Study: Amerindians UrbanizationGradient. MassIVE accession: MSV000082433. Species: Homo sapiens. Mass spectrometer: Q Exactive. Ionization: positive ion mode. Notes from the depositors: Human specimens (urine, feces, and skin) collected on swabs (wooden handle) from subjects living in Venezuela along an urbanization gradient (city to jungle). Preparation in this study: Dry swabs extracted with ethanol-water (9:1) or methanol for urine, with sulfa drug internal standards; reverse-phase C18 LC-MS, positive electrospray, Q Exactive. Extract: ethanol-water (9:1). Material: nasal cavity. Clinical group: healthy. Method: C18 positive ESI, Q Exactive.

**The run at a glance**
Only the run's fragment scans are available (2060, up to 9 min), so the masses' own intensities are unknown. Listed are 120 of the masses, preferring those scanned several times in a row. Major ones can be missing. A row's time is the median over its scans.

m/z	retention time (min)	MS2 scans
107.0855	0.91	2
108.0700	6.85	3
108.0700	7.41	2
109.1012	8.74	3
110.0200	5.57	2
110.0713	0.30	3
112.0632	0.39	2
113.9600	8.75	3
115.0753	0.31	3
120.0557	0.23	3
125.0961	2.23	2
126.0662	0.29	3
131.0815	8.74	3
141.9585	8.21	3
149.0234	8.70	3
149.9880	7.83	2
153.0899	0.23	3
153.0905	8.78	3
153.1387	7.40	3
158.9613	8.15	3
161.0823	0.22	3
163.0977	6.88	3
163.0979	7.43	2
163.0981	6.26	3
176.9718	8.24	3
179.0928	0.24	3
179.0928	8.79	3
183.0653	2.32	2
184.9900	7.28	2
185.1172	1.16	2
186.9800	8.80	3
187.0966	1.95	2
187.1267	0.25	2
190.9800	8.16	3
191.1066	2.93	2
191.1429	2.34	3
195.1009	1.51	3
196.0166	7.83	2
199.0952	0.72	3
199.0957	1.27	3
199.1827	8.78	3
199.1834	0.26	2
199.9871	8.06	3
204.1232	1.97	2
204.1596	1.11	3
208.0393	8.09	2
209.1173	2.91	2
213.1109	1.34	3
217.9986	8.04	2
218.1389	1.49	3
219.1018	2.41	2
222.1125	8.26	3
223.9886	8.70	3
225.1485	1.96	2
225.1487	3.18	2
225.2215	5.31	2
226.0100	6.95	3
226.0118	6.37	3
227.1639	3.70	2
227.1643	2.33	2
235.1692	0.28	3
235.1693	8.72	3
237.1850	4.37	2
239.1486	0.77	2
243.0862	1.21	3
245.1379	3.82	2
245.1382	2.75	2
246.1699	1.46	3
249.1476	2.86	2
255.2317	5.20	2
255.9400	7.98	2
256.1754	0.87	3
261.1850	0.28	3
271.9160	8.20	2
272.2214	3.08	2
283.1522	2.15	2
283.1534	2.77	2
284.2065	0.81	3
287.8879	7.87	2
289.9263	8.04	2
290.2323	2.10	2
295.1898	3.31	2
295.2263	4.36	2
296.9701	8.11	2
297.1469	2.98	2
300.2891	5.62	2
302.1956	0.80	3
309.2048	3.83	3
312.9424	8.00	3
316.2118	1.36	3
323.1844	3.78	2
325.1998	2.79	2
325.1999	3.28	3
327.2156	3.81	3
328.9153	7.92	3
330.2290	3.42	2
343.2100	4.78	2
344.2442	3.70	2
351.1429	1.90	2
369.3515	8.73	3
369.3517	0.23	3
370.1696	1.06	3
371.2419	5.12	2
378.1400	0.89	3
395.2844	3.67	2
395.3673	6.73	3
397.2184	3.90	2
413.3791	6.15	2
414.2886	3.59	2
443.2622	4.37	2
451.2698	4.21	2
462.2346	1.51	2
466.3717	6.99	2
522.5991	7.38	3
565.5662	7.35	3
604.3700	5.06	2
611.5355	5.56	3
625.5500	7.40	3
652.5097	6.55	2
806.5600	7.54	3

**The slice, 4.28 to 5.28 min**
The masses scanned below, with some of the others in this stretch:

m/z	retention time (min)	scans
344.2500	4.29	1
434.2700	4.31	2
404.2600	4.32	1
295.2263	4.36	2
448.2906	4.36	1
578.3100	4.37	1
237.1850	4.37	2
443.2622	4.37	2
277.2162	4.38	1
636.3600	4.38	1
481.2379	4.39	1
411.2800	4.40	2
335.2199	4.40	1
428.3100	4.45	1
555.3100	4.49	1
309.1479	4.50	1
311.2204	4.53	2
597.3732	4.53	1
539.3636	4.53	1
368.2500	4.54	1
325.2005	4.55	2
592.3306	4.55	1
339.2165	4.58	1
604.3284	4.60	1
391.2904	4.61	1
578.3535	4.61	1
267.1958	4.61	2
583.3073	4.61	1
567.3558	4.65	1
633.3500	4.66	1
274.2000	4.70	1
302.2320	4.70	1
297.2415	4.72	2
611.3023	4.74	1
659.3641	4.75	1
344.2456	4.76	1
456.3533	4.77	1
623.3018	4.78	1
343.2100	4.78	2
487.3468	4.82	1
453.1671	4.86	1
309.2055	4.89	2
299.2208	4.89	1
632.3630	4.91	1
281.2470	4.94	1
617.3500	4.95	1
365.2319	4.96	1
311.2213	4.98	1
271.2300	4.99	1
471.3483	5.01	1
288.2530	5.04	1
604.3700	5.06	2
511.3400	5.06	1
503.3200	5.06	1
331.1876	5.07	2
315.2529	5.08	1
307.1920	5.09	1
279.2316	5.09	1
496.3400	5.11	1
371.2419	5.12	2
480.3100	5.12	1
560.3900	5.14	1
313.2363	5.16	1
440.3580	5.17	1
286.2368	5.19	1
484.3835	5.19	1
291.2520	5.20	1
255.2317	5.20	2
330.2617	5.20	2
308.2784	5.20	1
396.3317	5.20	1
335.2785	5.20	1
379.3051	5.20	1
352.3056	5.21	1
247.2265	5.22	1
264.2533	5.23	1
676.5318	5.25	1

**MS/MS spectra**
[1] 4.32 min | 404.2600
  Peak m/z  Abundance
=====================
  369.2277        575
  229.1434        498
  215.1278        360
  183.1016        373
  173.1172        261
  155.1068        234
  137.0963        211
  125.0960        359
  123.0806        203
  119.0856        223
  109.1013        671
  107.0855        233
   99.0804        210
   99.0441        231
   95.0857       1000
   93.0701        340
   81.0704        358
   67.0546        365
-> By mass alone: 119.0856 C9H11+, 109.1013 C8H13+, 107.0855 C8H11+, 95.0857 C7H11+, 93.0701 C7H9+, 81.0704 C6H9+, 67.0546 C5H7+.

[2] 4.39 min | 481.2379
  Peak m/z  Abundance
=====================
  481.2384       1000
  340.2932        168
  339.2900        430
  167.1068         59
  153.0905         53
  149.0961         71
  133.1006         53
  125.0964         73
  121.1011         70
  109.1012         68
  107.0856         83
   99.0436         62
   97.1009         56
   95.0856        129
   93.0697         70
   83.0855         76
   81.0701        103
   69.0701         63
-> Tentative composition C23H38NaO9+. This ion alone may not settle the call. Estimated probability 0.69.
Assigned peaks:
69.0701: C5H9+
81.0701: C6H9+
83.0855: C6H11+
93.0697: C7H9+
95.0856: C7H11+
97.1009: C7H13+
99.0436: C5H7O2+
107.0856: C8H11+
109.1012: C8H13+
149.0961: C10H13O+
153.0905: C9H13O2+
167.1068: C10H15O2+
481.2384: precursor

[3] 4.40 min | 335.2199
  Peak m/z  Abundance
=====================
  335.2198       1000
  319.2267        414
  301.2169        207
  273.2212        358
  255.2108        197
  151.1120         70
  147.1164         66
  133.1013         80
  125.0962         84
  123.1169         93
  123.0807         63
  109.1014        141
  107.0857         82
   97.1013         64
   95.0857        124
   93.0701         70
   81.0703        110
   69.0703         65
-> Ion C20H31O4+, likely [M+H]+ of C20H30O4; structure open. A better scan would help confirm this. Estimated probability 0.83.
Assigned peaks:
69.0703: C5H9+
81.0703: C6H9+
93.0701: C7H9+
95.0857: C7H11+
97.1013: C7H13+
107.0857: C8H11+
109.1014: C8H13+
123.1169: C9H15+
147.1164: C11H15+
151.1120: C10H15O+
255.2108: C19H27+ (loss of CH4O4)
273.2212: C19H29O+ (loss of CH2O3)
335.2198: precursor
Candidates for C20H30O4 [M+H]+, with the chance of each:
C=CC1(C)CC(O)C2(CCC3C(C)(C(=O)O)CCCC3(C)C2=O)C1 (0.11)
CC1(C(=O)O)CCCC2(C)C3CCC4CC3(CCC12)CC4C(=O)O (0.04)
CC(C)C1=CC23CCC4C(C)(C(=O)O)CCCC4(C)C2CC1OO3 (0.04)
CC1C(=O)C23CCC4C(C)(C(=O)O)CCCC4(C)C2(O)CCC1C3 (0.03)
Agathic acid, C=C1CCC2C(C)(C(=O)O)CCCC2(C)C1CCC(C)=CC(=O)O (0.03)
none of these (0.75)

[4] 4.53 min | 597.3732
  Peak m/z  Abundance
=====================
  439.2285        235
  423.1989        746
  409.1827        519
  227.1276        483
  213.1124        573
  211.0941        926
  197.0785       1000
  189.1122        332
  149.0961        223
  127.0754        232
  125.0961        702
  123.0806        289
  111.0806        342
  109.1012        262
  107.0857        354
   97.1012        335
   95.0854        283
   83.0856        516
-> By mass alone: 109.1012 C8H13+, 107.0857 C8H11+, 97.1012 C7H13+, 95.0854 C7H11+, 83.0856 C6H11+.

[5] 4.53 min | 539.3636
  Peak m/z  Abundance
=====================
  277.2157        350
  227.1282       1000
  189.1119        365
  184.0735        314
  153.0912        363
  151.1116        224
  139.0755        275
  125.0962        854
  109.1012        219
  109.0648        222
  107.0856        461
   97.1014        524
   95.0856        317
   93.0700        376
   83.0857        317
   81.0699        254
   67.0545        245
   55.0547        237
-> By mass alone: 109.1012 C8H13+, 107.0856 C8H11+, 97.1014 C7H13+, 95.0856 C7H11+, 93.0700 C7H9+, 83.0857 C6H11+, 81.0699 C6H9+, 67.0545 C5H7+, 55.0547 C4H7+.

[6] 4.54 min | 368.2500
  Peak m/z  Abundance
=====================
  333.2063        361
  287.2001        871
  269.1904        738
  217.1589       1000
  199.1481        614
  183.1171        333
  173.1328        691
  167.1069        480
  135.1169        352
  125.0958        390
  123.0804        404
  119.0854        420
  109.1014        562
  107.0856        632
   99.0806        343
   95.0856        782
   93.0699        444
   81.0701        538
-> By mass alone: 135.1169 C10H15+, 119.0854 C9H11+, 109.1014 C8H13+, 107.0856 C8H11+, 95.0856 C7H11+, 93.0699 C7H9+, 81.0701 C6H9+.

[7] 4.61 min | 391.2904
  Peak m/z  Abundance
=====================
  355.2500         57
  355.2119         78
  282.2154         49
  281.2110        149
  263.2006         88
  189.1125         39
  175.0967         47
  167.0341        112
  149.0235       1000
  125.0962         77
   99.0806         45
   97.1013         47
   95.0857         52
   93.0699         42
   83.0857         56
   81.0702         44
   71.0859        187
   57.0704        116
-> By mass alone: 95.0857 C7H11+, 83.0857 C6H11+, 71.0859 C5H11+, 57.0704 C4H9+.

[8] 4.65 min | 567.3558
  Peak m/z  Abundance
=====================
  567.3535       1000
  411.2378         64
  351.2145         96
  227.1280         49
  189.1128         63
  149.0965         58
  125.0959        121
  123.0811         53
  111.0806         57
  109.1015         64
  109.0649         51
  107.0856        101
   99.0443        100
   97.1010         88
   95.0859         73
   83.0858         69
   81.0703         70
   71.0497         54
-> By mass alone: 149.0965 C10H13O+, 109.1015 C8H13+, 107.0856 C8H11+, 97.1010 C7H13+, 95.0859 C7H11+, 83.0858 C6H11+, 81.0703 C6H9+, 71.0497 C4H7O+. Tentative formulas, best first: C31H51O9+ 0.11.

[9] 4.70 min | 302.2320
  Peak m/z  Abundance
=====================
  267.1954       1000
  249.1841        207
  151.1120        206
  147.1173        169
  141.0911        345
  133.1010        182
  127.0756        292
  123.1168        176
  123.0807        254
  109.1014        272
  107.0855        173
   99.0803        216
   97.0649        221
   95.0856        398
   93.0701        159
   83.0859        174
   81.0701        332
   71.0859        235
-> Tentative composition C14H33NNaO4+. This ion alone may not settle the call. Estimated probability 0.77.
Assigned peaks:
71.0859: C5H11+
81.0701: C6H9+
83.0859: C6H11+
93.0701: C7H9+
95.0856: C7H11+
97.0649: C6H9O+
99.0803: C6H11O+
107.0855: C8H11+
109.1014: C8H13+
123.1168: C9H15+
127.0756: C7H11O2+
141.0911: C8H13O2+
147.1173: C11H15+
151.1120: C10H15O+

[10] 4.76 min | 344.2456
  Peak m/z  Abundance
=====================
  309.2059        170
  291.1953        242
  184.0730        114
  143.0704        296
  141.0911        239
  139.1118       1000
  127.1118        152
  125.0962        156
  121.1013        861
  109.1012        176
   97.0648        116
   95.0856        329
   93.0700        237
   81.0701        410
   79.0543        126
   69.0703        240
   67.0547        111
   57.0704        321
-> Ion C18H34NO5+, likely [M+NH4]+ of C18H30O5; structure open. Estimated probability 0.80.
Assigned peaks:
57.0704: C4H9+
67.0547: C5H7+
69.0703: C5H9+
79.0543: C6H7+
81.0701: C6H9+
93.0700: C7H9+
95.0856: C7H11+
97.0648: C6H9O+
109.1012: C8H13+
127.1118: C8H15O+
139.1118: C9H15O+
141.0911: C8H13O2+
143.0704: C7H11O3+
291.1953: C18H27O3+ (loss of 2 H2O + NH3)
309.2059: C18H29O4+ (loss of H2O + NH3)

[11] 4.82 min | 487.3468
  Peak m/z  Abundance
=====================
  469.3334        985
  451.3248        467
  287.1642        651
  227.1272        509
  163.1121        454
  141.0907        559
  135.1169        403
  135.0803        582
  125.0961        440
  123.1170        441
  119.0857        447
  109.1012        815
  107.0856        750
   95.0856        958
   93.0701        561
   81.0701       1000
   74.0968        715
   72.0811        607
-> Neutral losses: 2 H2O to 451.3248. By mass alone: 135.1169 C10H15+, 123.1170 C9H15+, 119.0857 C9H11+, 109.1012 C8H13+, 107.0856 C8H11+, 95.0856 C7H11+, 93.0701 C7H9+, 81.0701 C6H9+, 74.0968 C4H12N+, 72.0811 C4H10N+.

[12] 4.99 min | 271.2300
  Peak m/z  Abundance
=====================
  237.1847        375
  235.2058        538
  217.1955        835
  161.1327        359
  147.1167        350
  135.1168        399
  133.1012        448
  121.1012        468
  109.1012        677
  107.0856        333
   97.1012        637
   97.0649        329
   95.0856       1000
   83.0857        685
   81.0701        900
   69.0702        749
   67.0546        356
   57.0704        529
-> By mass alone: 69.0702 C5H9+, 67.0546 C5H7+, 57.0704 C4H9+.

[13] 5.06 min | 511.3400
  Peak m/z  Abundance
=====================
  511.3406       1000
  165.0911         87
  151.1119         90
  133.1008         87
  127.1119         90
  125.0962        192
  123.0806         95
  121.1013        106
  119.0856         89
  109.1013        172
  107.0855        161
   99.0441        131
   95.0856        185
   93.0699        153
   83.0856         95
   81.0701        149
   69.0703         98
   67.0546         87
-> Tentative composition C30H48NaO5+. Estimated probability 0.62.
Assigned peaks:
67.0546: C5H7+
69.0703: C5H9+
81.0701: C6H9+
83.0856: C6H11+
93.0699: C7H9+
95.0856: C7H11+
99.0441: C5H7O2+
107.0855: C8H11+
109.1013: C8H13+
119.0856: C9H11+
127.1119: C8H15O+
151.1119: C10H15O+
165.0911: C10H13O2+
511.3406: precursor

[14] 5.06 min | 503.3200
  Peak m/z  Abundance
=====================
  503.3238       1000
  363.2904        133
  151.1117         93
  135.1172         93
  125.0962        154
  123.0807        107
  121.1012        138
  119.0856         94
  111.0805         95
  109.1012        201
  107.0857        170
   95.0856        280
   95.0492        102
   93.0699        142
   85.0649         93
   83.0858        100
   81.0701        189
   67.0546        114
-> Formula only (level 4): C26H46O9, [M+H]+.
Assigned peaks:
67.0546: C5H7+
81.0701: C6H9+
83.0858: C6H11+
85.0649: C5H9O+
93.0699: C7H9+
95.0492: C6H7O+
95.0856: C7H11+
107.0857: C8H11+
109.1012: C8H13+
111.0805: C7H11O+
119.0856: C9H11+
135.1172: C10H15+
151.1117: C10H15O+
363.2904: C23H39O3+
503.3238: precursor

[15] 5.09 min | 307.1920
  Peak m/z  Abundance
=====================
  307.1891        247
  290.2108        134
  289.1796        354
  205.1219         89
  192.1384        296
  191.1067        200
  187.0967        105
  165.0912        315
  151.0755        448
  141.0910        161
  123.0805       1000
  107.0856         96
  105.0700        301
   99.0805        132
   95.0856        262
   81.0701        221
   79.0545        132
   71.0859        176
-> The ion is C18H27O4+. Estimated probability 1.00.
Assigned peaks:
71.0859: C5H11+
79.0545: C6H7+
81.0701: C6H9+
95.0856: C7H11+
99.0805: C6H11O+
105.0700: C8H9+
107.0856: C8H11+
141.0910: C8H13O2+
151.0755: C9H11O2+
165.0912: C10H13O2+
187.0967: C9H15O4+
191.1067: C12H15O2+
205.1219: C13H17O2+
289.1796: C18H25O3+ (loss of H2O)
307.1891: precursor

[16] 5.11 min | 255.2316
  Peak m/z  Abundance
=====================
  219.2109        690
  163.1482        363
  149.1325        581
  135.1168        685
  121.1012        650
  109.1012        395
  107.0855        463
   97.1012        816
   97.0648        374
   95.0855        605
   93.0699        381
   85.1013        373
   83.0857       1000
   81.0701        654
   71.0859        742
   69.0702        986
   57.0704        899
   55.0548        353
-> The ion is C16H31O2+. Estimated probability 1.00.
Assigned peaks:
55.0548: C4H7+
57.0704: C4H9+
69.0702: C5H9+
71.0859: C5H11+
81.0701: C6H9+
83.0857: C6H11+
85.1013: C6H13+
93.0699: C7H9+
95.0855: C7H11+
97.0648: C6H9O+
97.1012: C7H13+
107.0855: C8H11+
109.1012: C8H13+
135.1168: C10H15+
219.2109: C16H27+ (loss of 2 H2O)

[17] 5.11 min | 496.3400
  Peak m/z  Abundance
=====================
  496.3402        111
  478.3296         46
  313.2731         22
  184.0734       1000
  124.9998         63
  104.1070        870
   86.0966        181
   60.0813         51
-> lysophosphatidylcholine; LPC 16:0; C24H50NO7P; [M+H]+.
Assigned peaks:
60.0813: C3H10N+
86.0966: C5H12N+
104.1070: C5H14NO+
124.9998: C2H6O4P+
184.0734: C5H15NO4P+
478.3296: C24H49NO6P+ (loss of H2O)
496.3402: precursor

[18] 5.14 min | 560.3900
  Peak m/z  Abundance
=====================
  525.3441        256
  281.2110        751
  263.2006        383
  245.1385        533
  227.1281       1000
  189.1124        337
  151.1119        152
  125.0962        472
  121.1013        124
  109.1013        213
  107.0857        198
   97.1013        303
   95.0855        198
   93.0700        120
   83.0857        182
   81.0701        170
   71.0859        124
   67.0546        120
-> By mass alone: 109.1013 C8H13+, 107.0857 C8H11+, 97.1013 C7H13+, 95.0855 C7H11+, 93.0700 C7H9+, 83.0857 C6H11+, 81.0701 C6H9+, 71.0859 C5H11+, 67.0546 C5H7+. Tentative formulas, best first: C28H54N3O8+ 0.11.

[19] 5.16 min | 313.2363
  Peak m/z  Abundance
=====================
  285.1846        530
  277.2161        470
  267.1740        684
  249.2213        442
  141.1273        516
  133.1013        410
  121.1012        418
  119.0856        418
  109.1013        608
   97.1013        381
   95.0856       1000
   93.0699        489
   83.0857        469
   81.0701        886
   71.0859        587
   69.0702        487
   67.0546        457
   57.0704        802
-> Level 3: related to the [M+H-H2O]+ ion of 8-hydroxy-8-(3-octyloxiran-2-yl)octanoic acid, CCCCCCCCC1OC1C(O)CCCCCCC(=O)O, with +O (+15.9949 Da). That gives C18H33O4+. The link is tentative.
Assigned peaks:
57.0704: C4H9+
67.0546: C5H7+
69.0702: C5H9+
71.0859: C5H11+
81.0701: C6H9+
83.0857: C6H11+
93.0699: C7H9+
95.0856: C7H11+
97.1013: C7H13+
109.1013: C8H13+
119.0856: C9H11+
141.1273: C9H17O+
249.2213: C17H29O+ (loss of CH2O2 + H2O)
277.2161: C18H29O2+ (loss of 2 H2O)

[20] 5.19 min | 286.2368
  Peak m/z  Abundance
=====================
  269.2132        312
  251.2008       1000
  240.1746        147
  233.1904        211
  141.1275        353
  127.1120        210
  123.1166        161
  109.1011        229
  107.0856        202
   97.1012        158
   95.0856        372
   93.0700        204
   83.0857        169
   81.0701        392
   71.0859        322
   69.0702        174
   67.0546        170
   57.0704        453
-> The ion is C16H32NO3+. Estimated probability 1.00.
Assigned peaks:
57.0704: C4H9+
67.0546: C5H7+
69.0702: C5H9+
71.0859: C5H11+
81.0701: C6H9+
83.0857: C6H11+
93.0700: C7H9+
95.0856: C7H11+
97.1012: C7H13+
107.0856: C8H11+
109.1011: C8H13+
123.1166: C9H15+
127.1120: C8H15O+
141.1275: C9H17O+
233.1904: C16H25O+ (loss of 2 H2O + NH3)
251.2008: C16H27O2+ (loss of H2O + NH3)

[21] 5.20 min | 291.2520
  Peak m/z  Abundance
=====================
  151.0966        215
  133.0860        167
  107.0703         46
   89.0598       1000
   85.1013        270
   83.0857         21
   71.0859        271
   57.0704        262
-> [M+H]+ of C16H34O4; a weak lead is 2-[2-(2-decoxyethoxy)ethoxy]ethanol, CCCCCCCCCCOCCOCCOCCO or something close to it. Estimated probability 0.54. Likely class: Organooxygen compounds.
Assigned peaks:
57.0704: C4H9+
71.0859: C5H11+
85.1013: C6H13+
107.0703: C4H11O3+
151.0966: C6H15O4+

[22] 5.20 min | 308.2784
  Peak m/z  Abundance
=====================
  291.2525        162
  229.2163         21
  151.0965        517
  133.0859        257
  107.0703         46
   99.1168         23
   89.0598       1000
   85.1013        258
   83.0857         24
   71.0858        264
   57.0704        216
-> Comes out with scan 21, and together they fit one molecule, C16H34O4, as [M+H]+ there and [M+NH4]+ here. The ion is then C16H38NO4+.
Assigned peaks:
57.0704: C4H9+
71.0858: C5H11+
85.1013: C6H13+
107.0703: C4H11O3+
151.0965: C6H15O4+
291.2525: C16H35O4+ (loss of NH3)
Candidates for C16H34O4 [M+NH4]+, with the chance of each:
2-[2-(2-decoxyethoxy)ethoxy]ethanol, CCCCCCCCCCOCCOCCOCCO (0.49)
2-[2-[2-(8-methylnonoxy)ethoxy]ethoxy]ethanol, CC(C)CCCCCCCOCCOCCOCCO (0.14)
2-[2-[2-(3-methylnonoxy)ethoxy]ethoxy]ethanol, CCCCCCC(C)CCOCCOCCOCCO (0.06)
2-[2-[2-(7-methylnonoxy)ethoxy]ethoxy]ethanol, CCC(C)CCCCCCOCCOCCOCCO (0.04)
none of these (0.27)

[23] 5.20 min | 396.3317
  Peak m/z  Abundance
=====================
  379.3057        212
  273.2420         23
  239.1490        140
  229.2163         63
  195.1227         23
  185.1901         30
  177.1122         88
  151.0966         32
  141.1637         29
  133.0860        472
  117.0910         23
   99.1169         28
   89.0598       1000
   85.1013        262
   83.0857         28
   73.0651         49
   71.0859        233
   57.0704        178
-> [M+NH4]+ of C20H42O6; a weak lead is 2-[2-[2-[2-(2-decoxyethoxy)ethoxy]ethoxy]ethoxy]ethanol, CCCCCCCCCCOCCOCCOCCOCCOCCO or something close to it. Estimated probability 0.53. Likely class: Organooxygen compounds.
Assigned peaks:
57.0704: C4H9+
71.0859: C5H11+
73.0651: C4H9O+
85.1013: C6H13+
89.0598: C4H9O2+
177.1122: C8H17O4+
239.1490: C10H23O6+
379.3057: C20H43O6+ (loss of NH3)

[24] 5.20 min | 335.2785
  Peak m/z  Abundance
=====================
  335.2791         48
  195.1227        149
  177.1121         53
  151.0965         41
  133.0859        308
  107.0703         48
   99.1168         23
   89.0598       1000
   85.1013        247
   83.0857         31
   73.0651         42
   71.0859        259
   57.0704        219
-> [M+H]+ of C18H38O5; a weak lead is 2-[2-[2-(2-decoxyethoxy)ethoxy]ethoxy]ethanol, CCCCCCCCCCOCCOCCOCCOCCO or something close to it. Estimated probability 0.70. Likely class: Organooxygen compounds.
Assigned peaks:
57.0704: C4H9+
71.0859: C5H11+
73.0651: C4H9O+
85.1013: C6H13+
107.0703: C4H11O3+
151.0965: C6H15O4+
195.1227: C8H19O5+
335.2791: precursor

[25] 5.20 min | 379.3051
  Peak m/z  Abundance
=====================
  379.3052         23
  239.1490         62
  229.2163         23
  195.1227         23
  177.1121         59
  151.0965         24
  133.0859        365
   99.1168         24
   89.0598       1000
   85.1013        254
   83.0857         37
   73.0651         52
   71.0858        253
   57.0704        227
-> Comes out with scan 23, and the two masses fit one molecule, C20H42O6, as [M+NH4]+ there and [M+H]+ here. That would make the ion C20H43O6+.
Assigned peaks:
57.0704: C4H9+
71.0858: C5H11+
73.0651: C4H9O+
85.1013: C6H13+
89.0598: C4H9O2+
177.1121: C8H17O4+
239.1490: C10H23O6+
379.3052: precursor

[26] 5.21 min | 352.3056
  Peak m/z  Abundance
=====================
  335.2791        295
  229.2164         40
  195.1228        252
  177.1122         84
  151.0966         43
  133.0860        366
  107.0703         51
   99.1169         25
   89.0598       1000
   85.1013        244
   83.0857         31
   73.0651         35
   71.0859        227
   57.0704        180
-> Elutes with scan 24, and the two masses fit one molecule, C18H38O5, as [M+H]+ there and [M+NH4]+ here. The ion is then C18H42NO5+.
Assigned peaks:
57.0704: C4H9+
71.0859: C5H11+
85.1013: C6H13+
107.0703: C4H11O3+
151.0966: C6H15O4+
195.1228: C8H19O5+
335.2791: C18H39O5+ (loss of NH3)
Candidates for C18H38O5 [M+NH4]+, with the chance of each:
2-[2-[2-(2-decoxyethoxy)ethoxy]ethoxy]ethanol, CCCCCCCCCCOCCOCCOCCOCCO (0.37)
2-[2-[2-[2-(8-methylnonoxy)ethoxy]ethoxy]ethoxy]ethanol, CC(C)CCCCCCCOCCOCCOCCOCCO (0.05)
none of these (0.58)

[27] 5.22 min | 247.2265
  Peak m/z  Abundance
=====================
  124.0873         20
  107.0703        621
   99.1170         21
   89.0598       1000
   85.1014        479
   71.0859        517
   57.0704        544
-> [M+H]+ of C14H30O3; a weak lead is 2-(2-decoxyethoxy)ethanol, CCCCCCCCCCOCCOCCO or something close to it. Estimated probability 0.69. Likely class: Organooxygen compounds.
Assigned peaks:
57.0704: C4H9+
71.0859: C5H11+
85.1014: C6H13+
107.0703: C4H11O3+

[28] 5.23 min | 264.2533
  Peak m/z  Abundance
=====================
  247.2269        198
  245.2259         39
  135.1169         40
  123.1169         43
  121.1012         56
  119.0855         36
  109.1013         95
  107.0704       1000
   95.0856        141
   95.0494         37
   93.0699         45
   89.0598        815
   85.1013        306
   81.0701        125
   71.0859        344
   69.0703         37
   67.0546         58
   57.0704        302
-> Comes out with scan 27, and together they fit one molecule, C14H30O3, as [M+H]+ there and [M+NH4]+ here. So this ion is probably C14H34NO3+.
Assigned peaks:
57.0704: C4H9+
67.0546: C5H7+
71.0859: C5H11+
81.0701: C6H9+
85.1013: C6H13+
93.0699: C7H9+
95.0856: C7H11+
107.0704: C4H11O3+
109.1013: C8H13+
123.1169: C9H15+
135.1169: C10H15+
247.2269: C14H31O3+ (loss of NH3)
Candidates for C14H30O3 [M+NH4]+, with the chance of each:
2-(2-decoxyethoxy)ethanol, CCCCCCCCCCOCCOCCO (0.24)
2-[2-(8-methylnonoxy)ethoxy]ethanol, CC(C)CCCCCCCOCCOCCO (0.08)
2-[2-(7-methylnonoxy)ethoxy]ethanol, CCC(C)CCCCCCOCCOCCO (0.04)
none of these (0.64)

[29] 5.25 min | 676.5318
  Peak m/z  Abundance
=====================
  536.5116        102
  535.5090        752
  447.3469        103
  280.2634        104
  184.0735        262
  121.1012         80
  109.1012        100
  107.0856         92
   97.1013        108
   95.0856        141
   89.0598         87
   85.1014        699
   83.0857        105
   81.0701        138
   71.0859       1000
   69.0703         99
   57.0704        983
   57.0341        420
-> Tentative composition C37H75NO7P+. A better scan would help confirm this. Estimated probability 0.64.
Assigned peaks:
57.0341: C3H5O+
57.0704: C4H9+
69.0703: C5H9+
71.0859: C5H11+
81.0701: C6H9+
83.0857: C6H11+
85.1014: C6H13+
95.0856: C7H11+
97.1013: C7H13+
107.0856: C8H11+
109.1012: C8H13+
184.0735: C5H15NO4P+
280.2634: C18H34NO+
535.5090: C35H67O3+

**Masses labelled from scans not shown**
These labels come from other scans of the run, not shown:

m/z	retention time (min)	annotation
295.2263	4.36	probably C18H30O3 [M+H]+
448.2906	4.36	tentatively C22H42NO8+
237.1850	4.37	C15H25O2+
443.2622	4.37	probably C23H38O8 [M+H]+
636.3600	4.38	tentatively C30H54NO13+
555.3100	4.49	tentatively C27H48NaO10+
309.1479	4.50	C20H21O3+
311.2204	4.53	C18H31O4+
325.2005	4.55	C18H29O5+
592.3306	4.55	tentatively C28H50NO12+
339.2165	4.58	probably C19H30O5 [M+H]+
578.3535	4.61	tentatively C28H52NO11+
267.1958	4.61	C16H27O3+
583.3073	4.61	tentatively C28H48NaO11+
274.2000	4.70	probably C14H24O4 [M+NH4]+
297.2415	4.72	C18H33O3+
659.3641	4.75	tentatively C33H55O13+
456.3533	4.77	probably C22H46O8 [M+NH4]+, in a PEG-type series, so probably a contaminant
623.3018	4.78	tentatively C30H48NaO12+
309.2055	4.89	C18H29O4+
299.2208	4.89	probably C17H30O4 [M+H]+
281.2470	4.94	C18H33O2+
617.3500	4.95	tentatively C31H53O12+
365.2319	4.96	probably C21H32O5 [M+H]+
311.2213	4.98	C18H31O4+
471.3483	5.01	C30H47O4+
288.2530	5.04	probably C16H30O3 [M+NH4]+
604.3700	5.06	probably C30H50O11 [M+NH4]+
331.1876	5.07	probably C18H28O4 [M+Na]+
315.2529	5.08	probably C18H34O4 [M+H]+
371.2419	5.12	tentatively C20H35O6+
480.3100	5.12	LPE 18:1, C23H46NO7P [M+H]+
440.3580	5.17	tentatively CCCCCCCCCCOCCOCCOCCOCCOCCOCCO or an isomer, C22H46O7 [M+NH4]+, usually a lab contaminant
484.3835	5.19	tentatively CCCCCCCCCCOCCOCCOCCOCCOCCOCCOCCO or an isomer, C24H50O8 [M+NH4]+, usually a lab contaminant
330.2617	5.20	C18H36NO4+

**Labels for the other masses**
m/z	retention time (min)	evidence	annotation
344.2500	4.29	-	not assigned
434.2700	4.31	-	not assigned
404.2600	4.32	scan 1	not assigned
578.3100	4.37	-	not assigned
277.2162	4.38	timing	probably [M+H-H2O]+ of the molecule that gives 295.2263 (C18H30O3)
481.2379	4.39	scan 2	tentatively C23H38NaO9+
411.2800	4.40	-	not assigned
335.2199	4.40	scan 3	probably C20H30O4 [M+H]+
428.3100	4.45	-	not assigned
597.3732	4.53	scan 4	not assigned
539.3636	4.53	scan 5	not assigned
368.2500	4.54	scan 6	not assigned
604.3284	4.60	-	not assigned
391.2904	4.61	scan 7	not assigned
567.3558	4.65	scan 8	not assigned
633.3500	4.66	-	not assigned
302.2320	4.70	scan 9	tentatively C14H33NNaO4+
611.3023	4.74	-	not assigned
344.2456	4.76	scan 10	probably C18H30O5 [M+NH4]+
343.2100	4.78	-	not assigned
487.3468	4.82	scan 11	not assigned
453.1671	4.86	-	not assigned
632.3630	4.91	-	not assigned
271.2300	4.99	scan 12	not assigned
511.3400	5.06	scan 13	tentatively C30H48NaO5+
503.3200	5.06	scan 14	probably C26H46O9 [M+H]+
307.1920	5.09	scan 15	C18H27O4+
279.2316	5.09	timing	probably [M+H-2H2O]+ of the molecule that gives 315.2529 (C18H34O4)
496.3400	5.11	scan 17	LPC 16:0, C24H50NO7P [M+H]+
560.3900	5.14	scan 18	not assigned
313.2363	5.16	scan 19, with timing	C18H33O4+, though it may just be [M+Na]+ of the molecule that gives 291.2520 (tentatively 2-[2-(2-decoxyethoxy)ethoxy]ethanol or an isomer), usually a lab contaminant
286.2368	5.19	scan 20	C16H32NO3+
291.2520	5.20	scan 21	tentatively 2-[2-(2-decoxyethoxy)ethoxy]ethanol or an isomer, C16H34O4 [M+H]+, usually a lab contaminant
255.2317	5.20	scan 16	C16H31O2+
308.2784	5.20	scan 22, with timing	probably [M+NH4]+ of the molecule that gives 291.2520 (tentatively 2-[2-(2-decoxyethoxy)ethoxy]ethanol or an isomer), usually a lab contaminant
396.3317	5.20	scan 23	tentatively 2-[2-[2-[2-(2-decoxyethoxy)ethoxy]ethoxy]ethoxy]ethanol or an isomer, C20H42O6 [M+NH4]+, usually a lab contaminant
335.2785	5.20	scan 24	tentatively 2-[2-[2-(2-decoxyethoxy)ethoxy]ethoxy]ethanol or an isomer, C18H38O5 [M+H]+, usually a lab contaminant
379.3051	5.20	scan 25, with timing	probably [M+H]+ of the molecule that gives 396.3317 (C20H42O6), usually a lab contaminant
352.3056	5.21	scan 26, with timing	probably [M+NH4]+ of the molecule that gives 335.2785 (C18H38O5), usually a lab contaminant
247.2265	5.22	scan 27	tentatively 2-(2-decoxyethoxy)ethanol or an isomer, C14H30O3 [M+H]+, usually a lab contaminant
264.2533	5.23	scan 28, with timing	probably [M+NH4]+ of the molecule that gives 247.2265 (tentatively 2-(2-decoxyethoxy)ethanol or an isomer), usually a lab contaminant
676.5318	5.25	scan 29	tentatively C37H75NO7P+

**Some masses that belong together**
- At 4.36 min, 2 masses probably come from one molecule, C18H30O3: 295.2263 [M+H]+ and 277.2162 [M+H-H2O]+.
- At 5.08 min, 2 masses probably come from one molecule, C18H34O4: 315.2529 [M+H]+ and 279.2316 [M+H-2H2O]+.
- At 5.20 min, 2 masses probably come from one molecule, tentatively 2-[2-(2-decoxyethoxy)ethoxy]ethanol or an isomer (C16H34O4), usually a lab contaminant: 291.2520 [M+H]+ and 308.2784 [M+NH4]+.
- At 5.20 min, 2 masses probably come from one molecule, tentatively 2-[2-[2-[2-(2-decoxyethoxy)ethoxy]ethoxy]ethoxy]ethanol or an isomer (C20H42O6), usually a lab contaminant: 396.3317 [M+NH4]+ and 379.3051 [M+H]+.
- At 5.20 min, 2 masses probably come from one molecule, tentatively 2-[2-[2-(2-decoxyethoxy)ethoxy]ethoxy]ethanol or an isomer (C18H38O5), usually a lab contaminant: 335.2785 [M+H]+ and 352.3056 [M+NH4]+.
- At 5.22 min, 2 masses probably come from one molecule, tentatively 2-(2-decoxyethoxy)ethanol or an isomer (C14H30O3), usually a lab contaminant: 247.2265 [M+H]+ and 264.2533 [M+NH4]+.